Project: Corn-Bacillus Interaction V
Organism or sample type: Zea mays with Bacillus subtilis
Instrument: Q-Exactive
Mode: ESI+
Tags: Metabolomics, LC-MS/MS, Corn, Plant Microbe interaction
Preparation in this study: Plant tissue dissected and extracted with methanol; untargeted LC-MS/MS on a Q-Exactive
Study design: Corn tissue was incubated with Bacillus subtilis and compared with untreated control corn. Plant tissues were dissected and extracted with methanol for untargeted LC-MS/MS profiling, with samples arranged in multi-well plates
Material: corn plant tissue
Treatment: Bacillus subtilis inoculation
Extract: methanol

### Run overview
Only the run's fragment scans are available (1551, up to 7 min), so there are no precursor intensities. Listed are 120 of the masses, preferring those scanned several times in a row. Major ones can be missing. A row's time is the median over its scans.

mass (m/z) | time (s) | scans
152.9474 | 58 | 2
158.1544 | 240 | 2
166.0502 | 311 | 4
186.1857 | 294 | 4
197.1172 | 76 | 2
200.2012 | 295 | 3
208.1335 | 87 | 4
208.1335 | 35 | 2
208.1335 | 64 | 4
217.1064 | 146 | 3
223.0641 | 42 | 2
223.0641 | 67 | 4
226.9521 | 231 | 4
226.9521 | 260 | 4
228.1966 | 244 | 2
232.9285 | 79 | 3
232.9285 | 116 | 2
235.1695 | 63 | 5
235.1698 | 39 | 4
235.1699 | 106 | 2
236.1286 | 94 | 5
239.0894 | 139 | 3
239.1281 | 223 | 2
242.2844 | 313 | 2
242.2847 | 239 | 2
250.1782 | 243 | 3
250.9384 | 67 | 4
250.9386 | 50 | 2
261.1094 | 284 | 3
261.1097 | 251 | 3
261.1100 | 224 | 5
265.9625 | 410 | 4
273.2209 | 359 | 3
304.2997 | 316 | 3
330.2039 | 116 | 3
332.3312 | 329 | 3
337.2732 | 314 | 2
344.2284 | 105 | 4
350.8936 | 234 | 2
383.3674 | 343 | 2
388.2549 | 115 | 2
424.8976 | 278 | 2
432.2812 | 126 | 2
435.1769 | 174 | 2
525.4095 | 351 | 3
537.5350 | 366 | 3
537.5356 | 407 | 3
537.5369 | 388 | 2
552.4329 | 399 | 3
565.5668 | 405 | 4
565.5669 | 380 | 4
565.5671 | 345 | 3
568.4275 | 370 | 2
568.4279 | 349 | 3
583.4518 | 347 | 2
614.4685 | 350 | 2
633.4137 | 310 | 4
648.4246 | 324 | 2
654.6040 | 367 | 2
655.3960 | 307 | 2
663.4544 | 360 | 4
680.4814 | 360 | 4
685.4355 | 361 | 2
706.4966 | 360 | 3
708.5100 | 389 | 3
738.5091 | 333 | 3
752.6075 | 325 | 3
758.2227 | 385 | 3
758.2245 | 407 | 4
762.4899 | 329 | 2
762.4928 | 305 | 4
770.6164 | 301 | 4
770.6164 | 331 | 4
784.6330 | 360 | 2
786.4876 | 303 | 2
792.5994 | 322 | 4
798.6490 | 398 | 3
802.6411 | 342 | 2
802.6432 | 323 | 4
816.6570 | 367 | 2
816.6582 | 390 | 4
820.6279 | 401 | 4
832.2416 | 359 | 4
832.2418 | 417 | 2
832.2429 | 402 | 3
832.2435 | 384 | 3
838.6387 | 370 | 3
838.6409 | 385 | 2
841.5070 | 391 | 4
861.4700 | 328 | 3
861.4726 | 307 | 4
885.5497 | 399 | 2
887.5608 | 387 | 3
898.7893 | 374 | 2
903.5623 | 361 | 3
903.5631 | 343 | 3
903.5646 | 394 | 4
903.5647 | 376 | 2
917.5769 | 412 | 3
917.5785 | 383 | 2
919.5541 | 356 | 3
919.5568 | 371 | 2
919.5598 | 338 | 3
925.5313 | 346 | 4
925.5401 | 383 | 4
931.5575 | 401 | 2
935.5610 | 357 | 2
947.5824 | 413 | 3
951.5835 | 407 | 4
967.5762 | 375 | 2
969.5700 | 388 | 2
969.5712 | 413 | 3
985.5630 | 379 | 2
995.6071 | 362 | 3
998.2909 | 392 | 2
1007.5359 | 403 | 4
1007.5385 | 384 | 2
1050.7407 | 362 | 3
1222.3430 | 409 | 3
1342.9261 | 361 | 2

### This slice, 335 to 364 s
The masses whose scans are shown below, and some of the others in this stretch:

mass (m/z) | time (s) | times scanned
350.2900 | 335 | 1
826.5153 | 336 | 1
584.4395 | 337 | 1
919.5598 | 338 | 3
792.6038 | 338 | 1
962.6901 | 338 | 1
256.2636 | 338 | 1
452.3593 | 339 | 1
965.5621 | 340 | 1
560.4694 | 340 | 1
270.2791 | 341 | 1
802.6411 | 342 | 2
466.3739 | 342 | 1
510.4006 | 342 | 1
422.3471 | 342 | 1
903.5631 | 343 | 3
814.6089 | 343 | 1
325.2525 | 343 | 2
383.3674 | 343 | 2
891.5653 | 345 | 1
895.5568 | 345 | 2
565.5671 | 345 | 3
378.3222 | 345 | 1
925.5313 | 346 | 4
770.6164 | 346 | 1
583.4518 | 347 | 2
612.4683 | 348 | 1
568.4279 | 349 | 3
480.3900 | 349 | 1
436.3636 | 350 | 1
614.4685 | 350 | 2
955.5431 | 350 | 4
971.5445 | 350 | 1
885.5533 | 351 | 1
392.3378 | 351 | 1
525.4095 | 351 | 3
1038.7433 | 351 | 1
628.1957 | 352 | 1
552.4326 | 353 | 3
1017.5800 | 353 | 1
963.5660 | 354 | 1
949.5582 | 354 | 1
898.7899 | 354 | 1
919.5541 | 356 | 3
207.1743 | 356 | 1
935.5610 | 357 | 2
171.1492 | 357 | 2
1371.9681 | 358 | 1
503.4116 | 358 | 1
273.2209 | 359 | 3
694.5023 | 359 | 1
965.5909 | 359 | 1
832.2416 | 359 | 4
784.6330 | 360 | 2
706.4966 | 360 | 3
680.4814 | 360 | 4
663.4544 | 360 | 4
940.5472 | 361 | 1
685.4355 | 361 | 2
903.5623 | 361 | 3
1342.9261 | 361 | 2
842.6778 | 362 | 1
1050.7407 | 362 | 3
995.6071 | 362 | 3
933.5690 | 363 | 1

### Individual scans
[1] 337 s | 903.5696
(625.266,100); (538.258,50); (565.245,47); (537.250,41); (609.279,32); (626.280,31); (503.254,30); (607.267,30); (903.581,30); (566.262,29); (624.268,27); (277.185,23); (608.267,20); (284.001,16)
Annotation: Tentative composition C55H75N4O7+. A better scan would help confirm this.
Ranked candidates for C55H74N4O7 [M+H]+: C=Cc1c(C)c2cc3nc(c4c5nc(cc6[nH]c(cc1[nH]2)c(C)c6CC)C(C)=C5C(=O)OC4(O)C(=O)OC)C(CCC(=O)OCC=C(C)CCCC(C)CCCC(C)CCCC(C)C)C3C (0.07) | CCC1=C(C)C2=NC1=CC1=C(C)C3=C(O)C(O)(C(=O)OC)C(=C4NC(=CC5=NC(=C2)C(C(C)=O)=C5C)C(C)C4CCC(=O)OCC=C(C)CCCC(C)CCCC(C)CCCC(C)C)C3=N1 (0.04) | something else (0.89)
Annotated peaks: 625.266 C35H37N4O7+ | 624.268 C36H38N3O7+ | 608.267 C37H38NO7+ | 607.267 C38H39O7+ | 565.245 C33H33N4O5+ | 537.250 C32H33N4O4+ | 503.254 C30H35N2O5+

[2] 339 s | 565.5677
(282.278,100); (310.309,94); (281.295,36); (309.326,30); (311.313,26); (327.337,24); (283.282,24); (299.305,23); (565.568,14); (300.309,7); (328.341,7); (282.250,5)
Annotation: [M+H]+ of C36H72N2O2; probably N-[2-(hexadecanoylamino)ethyl]octadecanamide, CCCCCCCCCCCCCCCCCC(=O)NCCNC(=O)CCCCCCCCCCCCCCC or a near isomer. Class: Fatty Acyls.
Annotated peaks: 565.568 precursor | 327.337 C20H43N2O+ | 310.309 C20H40NO+ | 309.326 C20H41N2+ | 299.305 C18H39N2O+ | 282.278 C18H36NO+ | 281.295 C18H37N2+

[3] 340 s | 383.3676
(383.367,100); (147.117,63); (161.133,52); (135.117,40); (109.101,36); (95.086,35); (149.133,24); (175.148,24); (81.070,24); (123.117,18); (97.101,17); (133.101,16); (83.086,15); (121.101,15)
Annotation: The ion is C28H47+. Class: Steroids and steroid derivatives.
Ranked candidates: Campesterol, CC(C)C(C)CCC(C)C1CCC2C3CC=C4CC(O)CCC4(C)C3CCC12C as [M+H-H2O]+ (0.26) | 6alpha-hydroxycampestanol, CC(C)C(C)CCC(C)C1CCC2C3CC(O)C4CC(O)CCC4(C)C3CCC12C as [M+H-2H2O]+ (0.04) | something else (0.70)
Annotated peaks: 383.367 precursor | 175.148 C13H19+ | 161.133 C12H17+ | 149.133 C11H17+ | 147.117 C11H15+ | 135.117 C10H15+ | 133.101 C10H13+ | 123.117 C9H15+ | 121.101 C9H13+ | 109.101 C8H13+ | 97.101 C7H13+ | 95.086 C7H11+ | 83.086 C6H11+ | 81.070 C6H9+

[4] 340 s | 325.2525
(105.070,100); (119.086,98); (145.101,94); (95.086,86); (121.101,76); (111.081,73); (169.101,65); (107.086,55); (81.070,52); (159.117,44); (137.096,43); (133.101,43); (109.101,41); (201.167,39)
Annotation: Tentative composition C23H33O+.
Annotated peaks: 169.101 C13H13+ (loss of C10H20O) | 159.117 C12H15+ (loss of C11H18O) | 145.101 C11H13+ (loss of C12H20O) | 137.096 C9H13O+ (loss of C14H20) | 133.101 C10H13+ (loss of C13H20O) | 121.101 C9H13+ | 119.086 C9H11+ | 111.081 C7H11O+ | 109.101 C8H13+ | 107.086 C8H11+ | 105.070 C8H9+ | 95.086 C7H11+ | 81.070 C6H9+

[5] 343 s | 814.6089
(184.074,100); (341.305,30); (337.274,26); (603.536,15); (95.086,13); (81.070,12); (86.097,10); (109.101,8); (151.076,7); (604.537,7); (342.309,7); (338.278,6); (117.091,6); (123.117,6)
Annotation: Low-mass fragments fit 123.117 C9H15+, 109.101 C8H13+, 95.086 C7H11+, 86.097 C5H12N+, 81.070 C6H9+.

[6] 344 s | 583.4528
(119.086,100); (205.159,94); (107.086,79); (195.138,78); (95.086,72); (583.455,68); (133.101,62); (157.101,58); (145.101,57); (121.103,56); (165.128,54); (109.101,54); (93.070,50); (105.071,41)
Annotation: Low-mass fragments fit 157.101 C12H13+, 145.101 C11H13+, 133.101 C10H13+, 119.086 C9H11+, 109.101 C8H13+, 107.086 C8H11+, 95.086 C7H11+, 93.070 C7H9+.

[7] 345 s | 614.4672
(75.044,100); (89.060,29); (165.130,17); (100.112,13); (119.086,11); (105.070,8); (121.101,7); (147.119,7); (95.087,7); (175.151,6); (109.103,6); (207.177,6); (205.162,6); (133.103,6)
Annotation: Low-mass fragments fit 121.101 C9H13+, 119.086 C9H11+, 105.070 C8H9+, 100.112 C6H14N+, 89.060 C4H9O2+, 75.044 C3H7O2+. Commonly read as 89.060 (polyethylene glycol unit), though other structures fit.

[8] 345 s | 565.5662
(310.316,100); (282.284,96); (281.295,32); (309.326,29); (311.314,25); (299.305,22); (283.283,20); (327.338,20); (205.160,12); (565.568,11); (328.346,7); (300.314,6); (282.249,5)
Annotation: The ion is C36H73N2O2+. A better scan would help confirm this. Some main peaks are unassigned, so the spectrum may be mixed.

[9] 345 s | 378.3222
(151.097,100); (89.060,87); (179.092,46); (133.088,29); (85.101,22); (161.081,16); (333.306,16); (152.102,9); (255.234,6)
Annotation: Likely formula C20H40O5 ([M+NH4]+, ion C20H44NO5+).
Ranked candidates for C20H40O5 [M+NH4]+: CCCCCCCCCCCCCOCCOCCOCCOC=O (in silico) (0.18) | something else (0.82)
Annotated peaks: 179.092 C7H15O5+ (loss of C13H29N) | 161.081 C7H13O4+ | 151.097 C6H15O4+ | 85.101 C6H13+

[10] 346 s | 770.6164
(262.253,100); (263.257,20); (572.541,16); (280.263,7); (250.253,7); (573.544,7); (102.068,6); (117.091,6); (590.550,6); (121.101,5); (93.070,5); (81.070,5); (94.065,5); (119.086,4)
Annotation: Likely formula C44H83NO9 ([M+H]+, ion C44H84NO9+). Class: Sphingolipids.
Annotated peaks: 590.550 C38H72NO3+ (loss of C6H12O6) | 572.541 C38H70NO2+ (loss of C6H14O7) | 280.263 C18H34NO+ | 262.253 C18H32N+ | 250.253 C17H32N+ | 121.101 C9H13+ | 119.086 C9H11+ | 117.091 C6H13O2+ | 94.065 C6H8N+ | 93.070 C7H9+ | 81.070 C6H9+

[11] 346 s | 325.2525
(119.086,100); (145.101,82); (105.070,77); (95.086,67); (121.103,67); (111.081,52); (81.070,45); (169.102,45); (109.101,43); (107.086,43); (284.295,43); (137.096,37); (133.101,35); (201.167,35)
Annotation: Tentative composition C23H33O+.
Annotated peaks: 169.102 C13H13+ (loss of C10H20O) | 145.101 C11H13+ (loss of C12H20O) | 137.096 C9H13O+ (loss of C14H20) | 133.101 C10H13+ (loss of C13H20O) | 119.086 C9H11+ | 111.081 C7H11O+ | 109.101 C8H13+ | 107.086 C8H11+ | 105.070 C8H9+ | 95.086 C7H11+ | 81.070 C6H9+

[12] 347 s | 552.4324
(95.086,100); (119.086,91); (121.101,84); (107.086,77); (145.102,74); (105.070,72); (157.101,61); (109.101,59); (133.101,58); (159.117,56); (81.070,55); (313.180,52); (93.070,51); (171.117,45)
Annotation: Low-mass fragments fit 171.117 C13H15+, 159.117 C12H15+, 157.101 C12H13+, 145.102 C11H13+, 133.101 C10H13+, 121.101 C9H13+, 119.086 C9H11+, 109.101 C8H13+, 107.086 C8H11+, 105.070 C8H9+, 95.086 C7H11+, 93.070 C7H9+, 81.070 C6H9+.

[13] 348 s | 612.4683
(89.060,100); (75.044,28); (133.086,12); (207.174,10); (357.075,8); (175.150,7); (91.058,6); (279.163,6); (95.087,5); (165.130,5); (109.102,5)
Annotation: Likely formula C31H62O10 ([M+NH4]+, ion C31H66NO10+). A better scan would help confirm this.
Annotated peaks: 207.174 C14H23O+ | 133.086 C6H13O3+ | 109.102 C8H13+ | 95.087 C7H11+ | 89.060 C4H9O2+ | 75.044 C3H7O2+

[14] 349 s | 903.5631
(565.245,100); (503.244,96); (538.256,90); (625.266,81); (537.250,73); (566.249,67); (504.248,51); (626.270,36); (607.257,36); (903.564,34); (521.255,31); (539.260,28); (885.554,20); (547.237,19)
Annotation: Tentative composition C55H75N4O7+. A better scan would help confirm this.
Ranked candidates for C55H74N4O7 [M+H]+: C=Cc1c(C)c2cc3nc(c4c5nc(cc6[nH]c(cc1[nH]2)c(C)c6CC)C(C)=C5C(=O)OC4(O)C(=O)OC)C(CCC(=O)OCC=C(C)CCCC(C)CCCC(C)CCCC(C)C)C3C (0.10) | something else (0.90)
Annotated peaks: 903.564 precursor | 885.554 C55H73N4O6+ (loss of H2O) | 625.266 C35H37N4O7+ | 607.257 C35H35N4O6+ | 565.245 C33H33N4O5+ | 547.237 C33H31N4O4+ | 537.250 C32H33N4O4+ | 504.248 C29H34N3O5+

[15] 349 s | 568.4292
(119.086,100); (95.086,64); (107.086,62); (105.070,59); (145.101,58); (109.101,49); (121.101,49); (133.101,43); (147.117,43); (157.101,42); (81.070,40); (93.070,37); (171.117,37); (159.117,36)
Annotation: Low-mass fragments fit 171.117 C13H15+, 159.117 C12H15+, 157.101 C12H13+, 147.117 C11H15+, 145.101 C11H13+, 133.101 C10H13+, 121.101 C9H13+, 119.086 C9H11+, 109.101 C8H13+, 107.086 C8H11+, 105.070 C8H9+, 95.086 C7H11+, 93.070 C7H9+, 81.070 C6H9+.

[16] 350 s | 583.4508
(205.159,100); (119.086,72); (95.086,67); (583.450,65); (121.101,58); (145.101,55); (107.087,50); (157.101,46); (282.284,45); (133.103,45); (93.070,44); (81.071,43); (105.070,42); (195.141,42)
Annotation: Low-mass fragments fit 157.101 C12H13+, 145.101 C11H13+, 121.101 C9H13+, 119.086 C9H11+, 105.070 C8H9+, 95.086 C7H11+, 93.070 C7H9+, 81.071 C6H9+.

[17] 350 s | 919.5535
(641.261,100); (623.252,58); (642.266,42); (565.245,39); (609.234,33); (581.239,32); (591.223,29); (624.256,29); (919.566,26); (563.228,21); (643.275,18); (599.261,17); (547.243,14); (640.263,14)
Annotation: Unassigned.

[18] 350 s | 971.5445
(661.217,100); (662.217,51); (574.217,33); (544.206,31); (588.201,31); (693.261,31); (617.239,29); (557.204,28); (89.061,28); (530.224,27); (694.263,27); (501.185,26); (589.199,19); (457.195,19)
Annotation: Low-mass fragments fit 89.061 C4H9O2+. Commonly read as 89.061 (polyethylene glycol unit), though other structures fit.

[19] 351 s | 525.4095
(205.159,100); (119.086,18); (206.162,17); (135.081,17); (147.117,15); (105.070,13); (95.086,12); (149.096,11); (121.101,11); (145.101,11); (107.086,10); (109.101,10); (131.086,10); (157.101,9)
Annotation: Formula candidates: C38H53O+ 0.61. Assuming C38H53O+: peaks explained: 205.159 C14H21O+, 157.101 C12H13+, 149.096 C10H13O+, 147.117 C11H15+, 145.101 C11H13+, 135.081 C9H11O+, 131.086 C10H11+, 121.101 C9H13+, 119.086 C9H11+, 109.101 C8H13+, 107.086 C8H11+, 105.070 C8H9+, 95.086 C7H11+.

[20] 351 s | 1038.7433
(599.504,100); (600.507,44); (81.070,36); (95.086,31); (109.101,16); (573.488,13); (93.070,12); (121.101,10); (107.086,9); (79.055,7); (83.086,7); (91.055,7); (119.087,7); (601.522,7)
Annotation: Low-mass fragments fit 121.101 C9H13+, 109.101 C8H13+, 107.086 C8H11+, 95.086 C7H11+, 93.070 C7H9+, 91.055 C7H7+, 83.086 C6H11+, 81.070 C6H9+, 79.055 C6H7+.

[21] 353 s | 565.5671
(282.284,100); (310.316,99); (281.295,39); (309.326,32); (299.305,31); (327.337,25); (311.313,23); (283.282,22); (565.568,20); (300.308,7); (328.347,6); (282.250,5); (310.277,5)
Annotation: The ion is C36H73N2O2+. A better scan would help confirm this. Some main peaks are unassigned, so the spectrum may be mixed.

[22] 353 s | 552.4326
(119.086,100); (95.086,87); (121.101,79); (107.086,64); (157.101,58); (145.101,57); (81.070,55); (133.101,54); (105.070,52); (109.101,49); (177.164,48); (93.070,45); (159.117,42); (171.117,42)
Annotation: Low-mass fragments fit 171.117 C13H15+, 159.117 C12H15+, 157.101 C12H13+, 145.101 C11H13+, 133.101 C10H13+, 121.101 C9H13+, 119.086 C9H11+, 109.101 C8H13+, 107.086 C8H11+, 105.070 C8H9+, 95.086 C7H11+, 93.070 C7H9+, 81.070 C6H9+.

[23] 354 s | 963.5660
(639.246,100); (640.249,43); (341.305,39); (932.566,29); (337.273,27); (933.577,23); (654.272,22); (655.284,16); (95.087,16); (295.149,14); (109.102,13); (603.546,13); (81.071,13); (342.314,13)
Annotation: Low-mass fragments fit 95.087 C7H11+, 81.071 C6H9+.

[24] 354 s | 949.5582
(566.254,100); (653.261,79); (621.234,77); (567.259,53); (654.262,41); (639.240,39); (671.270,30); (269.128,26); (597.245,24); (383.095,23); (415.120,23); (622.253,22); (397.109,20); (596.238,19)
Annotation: Unassigned.

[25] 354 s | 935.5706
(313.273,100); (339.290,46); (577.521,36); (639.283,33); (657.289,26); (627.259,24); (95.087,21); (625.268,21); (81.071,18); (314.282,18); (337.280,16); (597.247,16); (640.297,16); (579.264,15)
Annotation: Low-mass fragments fit 95.087 C7H11+, 81.071 C6H9+.

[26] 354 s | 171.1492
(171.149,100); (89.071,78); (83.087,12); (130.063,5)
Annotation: Likely formula C9H18N2O ([M+H]+, ion C9H19N2O+).
Ranked candidates for C9H18N2O [M+H]+: 2-amino-N-cyclohexylpropanamide, CC(N)C(=O)NC1CCCCC1 (0.08) | 2-(methylamino)-N-(1-methylcyclopentyl)acetamide, CNCC(=O)NC1(C)CCCC1 (0.04) | 1-Cyclohexyl-3-ethylurea, CCNC(=O)NC1CCCCC1 (0.04) | something else (0.84)
Annotated peaks: 171.149 precursor | 89.071 C3H9N2O+ (loss of C6H10) | 83.087 C6H11+ (loss of C3H8N2O)

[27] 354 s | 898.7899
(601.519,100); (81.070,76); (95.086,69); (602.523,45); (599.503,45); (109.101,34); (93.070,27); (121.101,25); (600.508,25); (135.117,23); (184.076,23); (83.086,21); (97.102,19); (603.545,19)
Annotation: The ion is C57H104NO6+. Class: Glycerolipids.
Annotated peaks: 601.519 C39H69O4+ | 600.508 C39H68O4+• | 599.503 C39H67O4+ | 184.076 C12H10NO+ | 135.117 C10H15+ | 121.101 C9H13+ | 109.101 C8H13+ | 95.086 C7H11+ | 93.070 C7H9+ | 83.086 C6H11+ | 81.070 C6H9+

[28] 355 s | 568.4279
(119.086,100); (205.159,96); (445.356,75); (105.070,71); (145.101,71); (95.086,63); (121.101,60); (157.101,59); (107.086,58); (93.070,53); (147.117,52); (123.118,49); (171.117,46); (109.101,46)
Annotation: Low-mass fragments fit 171.117 C13H15+, 157.101 C12H13+, 147.117 C11H15+, 145.101 C11H13+, 121.101 C9H13+, 119.086 C9H11+, 109.101 C8H13+, 107.086 C8H11+, 105.070 C8H9+, 95.086 C7H11+, 93.070 C7H9+.

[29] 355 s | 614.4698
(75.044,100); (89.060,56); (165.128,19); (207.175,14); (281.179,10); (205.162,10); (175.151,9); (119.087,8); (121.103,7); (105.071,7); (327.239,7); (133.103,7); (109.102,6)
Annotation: Low-mass fragments fit 109.102 C8H13+, 89.060 C4H9O2+, 75.044 C3H7O2+. Commonly read as 89.060 (polyethylene glycol unit), though other structures fit.

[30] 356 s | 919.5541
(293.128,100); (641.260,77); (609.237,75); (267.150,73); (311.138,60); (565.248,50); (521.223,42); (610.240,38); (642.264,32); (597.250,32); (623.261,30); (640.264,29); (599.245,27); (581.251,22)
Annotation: Likely formula C55H74N4O8 ([M+H]+, ion C55H75N4O8+). A better scan would help confirm this.
Annotated peaks: 641.260 C35H37N4O8+ | 640.264 C36H38N3O8+ | 623.261 C38H39O8+ | 610.240 C34H34N4O7+• | 609.237 C34H33N4O7+ | 597.250 C36H37O8+ | 581.251 C36H37O7+ | 565.248 C33H33N4O5+ | 521.223 C33H31NO5+• | 311.138 C18H19N2O3+ | 293.128 C18H17N2O2+ | 267.150 C17H19N2O+

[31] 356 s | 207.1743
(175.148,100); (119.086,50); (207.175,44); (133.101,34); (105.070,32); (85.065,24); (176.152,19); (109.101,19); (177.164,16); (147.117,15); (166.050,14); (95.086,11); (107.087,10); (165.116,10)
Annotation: The ion is C14H23O+.
Annotated peaks: 207.175 precursor | 177.164 C13H21+ (loss of CH2O) | 175.148 C13H19+ (loss of CH4O) | 147.117 C11H15+ (loss of C3H8O) | 133.101 C10H13+ (loss of C4H10O) | 119.086 C9H11+ (loss of C5H12O) | 109.101 C8H13+ (loss of C6H10O) | 107.087 C8H11+ (loss of C6H12O) | 105.070 C8H9+ (loss of C6H14O) | 95.086 C7H11+ (loss of C7H12O) | 85.065 C5H9O+ (loss of C9H14)

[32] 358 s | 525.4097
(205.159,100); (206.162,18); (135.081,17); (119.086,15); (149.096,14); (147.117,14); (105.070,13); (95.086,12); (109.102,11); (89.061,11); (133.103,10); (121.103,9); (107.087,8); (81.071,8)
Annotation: Low-mass fragments fit 147.117 C11H15+, 119.086 C9H11+, 105.070 C8H9+, 95.086 C7H11+, 89.061 C4H9O2+, 81.071 C6H9+.

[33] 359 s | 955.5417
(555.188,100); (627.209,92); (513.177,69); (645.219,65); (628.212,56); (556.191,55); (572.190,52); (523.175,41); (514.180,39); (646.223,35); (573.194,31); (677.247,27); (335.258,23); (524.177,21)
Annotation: Unassigned.

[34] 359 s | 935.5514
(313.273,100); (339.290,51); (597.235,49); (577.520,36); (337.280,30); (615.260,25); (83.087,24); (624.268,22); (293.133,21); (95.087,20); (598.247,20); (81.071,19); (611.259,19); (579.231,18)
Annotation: Tentative composition C47H84O16P+.
Ranked candidates for C47H83O16P [M+H]+: CCCCCCC=CCCCCCCCCCC(=O)OCC1COP(=O)(O)OC2C(O)C(O)C(O)C(CCCCCCC(=O)O1)C(=O)CC(O)C(C=CC(O)CCCCC)C(O)C2O (0.04) | CCCCCCCCC=CCCCCCCCC(=O)OCC1COP(=O)(O)OC2C(O)C(O)C(O)C(CCCCCCC(=O)O1)C(=O)CC(O)C(C=CC(O)CCCCC)C(O)C2O (0.04) | CCCCCCC=CCCCCCCCCCC(=O)OCC1COP(=O)(O)OC2C(O)C(O)C(C=CC(O)CCCCC)C(=O)CC(O)C(CCCCCCC(=O)O1)C(O)C(O)C2O (0.04) | CCCCCCCCC=CCCCCCCCC(=O)OCC1COP(=O)(O)OC2C(O)C(O)C(C=CC(O)CCCCC)C(=O)CC(O)C(CCCCCCC(=O)O1)C(O)C(O)C2O (0.03) | something else (0.85)
Annotated peaks: 577.520 C37H69O4+ | 339.290 C21H39O3+ | 313.273 C19H37O3+ | 293.133 C23H17+ | 95.087 C7H11+ | 83.087 C6H11+ | 81.071 C6H9+

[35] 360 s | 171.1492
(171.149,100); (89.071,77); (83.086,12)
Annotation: Likely formula C9H18N2O ([M+H]+, ion C9H19N2O+).
Annotated peaks: 171.149 precursor | 89.071 C3H9N2O+ (loss of C6H10) | 83.086 C6H11+ (loss of C3H8N2O)

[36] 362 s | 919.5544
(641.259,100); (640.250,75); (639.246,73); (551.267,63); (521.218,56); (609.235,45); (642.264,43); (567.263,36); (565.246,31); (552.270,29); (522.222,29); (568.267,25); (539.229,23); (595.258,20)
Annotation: Tentative composition C55H75N4O8+.
Annotated peaks: 641.259 C35H37N4O8+ | 640.250 C35H36N4O8+• | 639.246 C35H35N4O8+ | 609.235 C34H33N4O7+ | 595.258 C34H35N4O6+ | 567.263 C33H35N4O5+ | 565.246 C33H33N4O5+ | 539.229 C31H31N4O5+ | 522.222 C28H32N3O7+

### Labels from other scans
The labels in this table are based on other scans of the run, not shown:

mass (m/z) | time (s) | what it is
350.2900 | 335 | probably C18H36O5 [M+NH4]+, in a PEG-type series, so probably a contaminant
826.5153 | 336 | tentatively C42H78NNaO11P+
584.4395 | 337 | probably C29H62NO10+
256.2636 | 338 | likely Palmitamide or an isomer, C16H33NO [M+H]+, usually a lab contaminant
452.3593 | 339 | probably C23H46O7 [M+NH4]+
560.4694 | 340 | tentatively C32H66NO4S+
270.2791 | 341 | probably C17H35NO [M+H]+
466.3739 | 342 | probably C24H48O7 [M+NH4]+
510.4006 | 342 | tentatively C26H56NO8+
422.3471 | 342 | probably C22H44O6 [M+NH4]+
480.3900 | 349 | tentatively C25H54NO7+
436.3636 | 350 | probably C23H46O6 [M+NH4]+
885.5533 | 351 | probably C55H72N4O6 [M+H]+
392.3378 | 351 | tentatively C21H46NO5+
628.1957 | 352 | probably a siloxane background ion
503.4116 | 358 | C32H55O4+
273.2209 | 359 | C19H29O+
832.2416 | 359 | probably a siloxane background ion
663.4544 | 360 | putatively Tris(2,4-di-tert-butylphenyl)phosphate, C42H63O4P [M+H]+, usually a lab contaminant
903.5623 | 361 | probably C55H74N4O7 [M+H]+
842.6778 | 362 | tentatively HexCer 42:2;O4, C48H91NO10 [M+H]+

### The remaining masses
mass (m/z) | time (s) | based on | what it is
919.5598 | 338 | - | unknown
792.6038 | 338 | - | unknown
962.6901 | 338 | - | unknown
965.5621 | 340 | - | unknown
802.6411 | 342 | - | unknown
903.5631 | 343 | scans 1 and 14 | tentatively C55H75N4O7+
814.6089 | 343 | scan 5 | unknown
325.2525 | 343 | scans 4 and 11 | tentatively C23H33O+
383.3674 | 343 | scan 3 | C28H47+
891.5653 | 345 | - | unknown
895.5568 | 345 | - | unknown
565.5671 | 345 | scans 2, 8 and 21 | likely N-[2-(hexadecanoylamino)ethyl]octadecanamide or an isomer, C36H72N2O2 [M+H]+, usually a lab contaminant
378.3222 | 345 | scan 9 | probably C20H40O5 [M+NH4]+
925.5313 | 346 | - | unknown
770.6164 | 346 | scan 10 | probably C44H83NO9 [M+H]+
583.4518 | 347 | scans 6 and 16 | unknown
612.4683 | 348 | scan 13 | probably C31H62O10 [M+NH4]+
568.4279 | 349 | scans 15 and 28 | unknown
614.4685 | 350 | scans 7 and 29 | unknown
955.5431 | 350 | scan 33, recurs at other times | unknown (perhaps background, or a peak's tail)
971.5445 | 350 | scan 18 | unknown
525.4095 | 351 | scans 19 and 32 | unknown
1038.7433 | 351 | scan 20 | unknown
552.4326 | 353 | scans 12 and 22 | unknown
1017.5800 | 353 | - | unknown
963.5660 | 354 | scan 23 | unknown
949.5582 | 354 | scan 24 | unknown
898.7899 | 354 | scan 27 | C57H104NO6+
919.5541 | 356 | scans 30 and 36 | probably C55H74N4O8 [M+H]+
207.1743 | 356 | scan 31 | C14H23O+
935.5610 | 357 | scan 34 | tentatively C47H84O16P+
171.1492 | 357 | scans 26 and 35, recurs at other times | probably C9H18N2O [M+H]+ (perhaps background, or a peak's tail)
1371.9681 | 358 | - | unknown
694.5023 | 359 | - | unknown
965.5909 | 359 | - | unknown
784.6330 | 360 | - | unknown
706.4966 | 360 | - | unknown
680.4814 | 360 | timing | probably [M+NH4]+ of the molecule that gives 663.4544 (putatively Tris(2,4-di-tert-butylphenyl)phosphate), usually a lab contaminant
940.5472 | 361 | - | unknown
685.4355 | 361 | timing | probably [M+Na]+ of the molecule that gives 663.4544 (putatively Tris(2,4-di-tert-butylphenyl)phosphate), usually a lab contaminant
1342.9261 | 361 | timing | probably [2M+NH4]+ of the molecule that gives 663.4544 (putatively Tris(2,4-di-tert-butylphenyl)phosphate), usually a lab contaminant
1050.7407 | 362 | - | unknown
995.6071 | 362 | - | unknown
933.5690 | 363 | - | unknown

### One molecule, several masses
- At 360 s, 4 masses probably come from one molecule, putatively Tris(2,4-di-tert-butylphenyl)phosphate (C42H63O4P), usually a lab contaminant: 663.4544 [M+H]+, 685.4355 [M+Na]+, 680.4814 [M+NH4]+ and 1342.9261 [2M+NH4]+.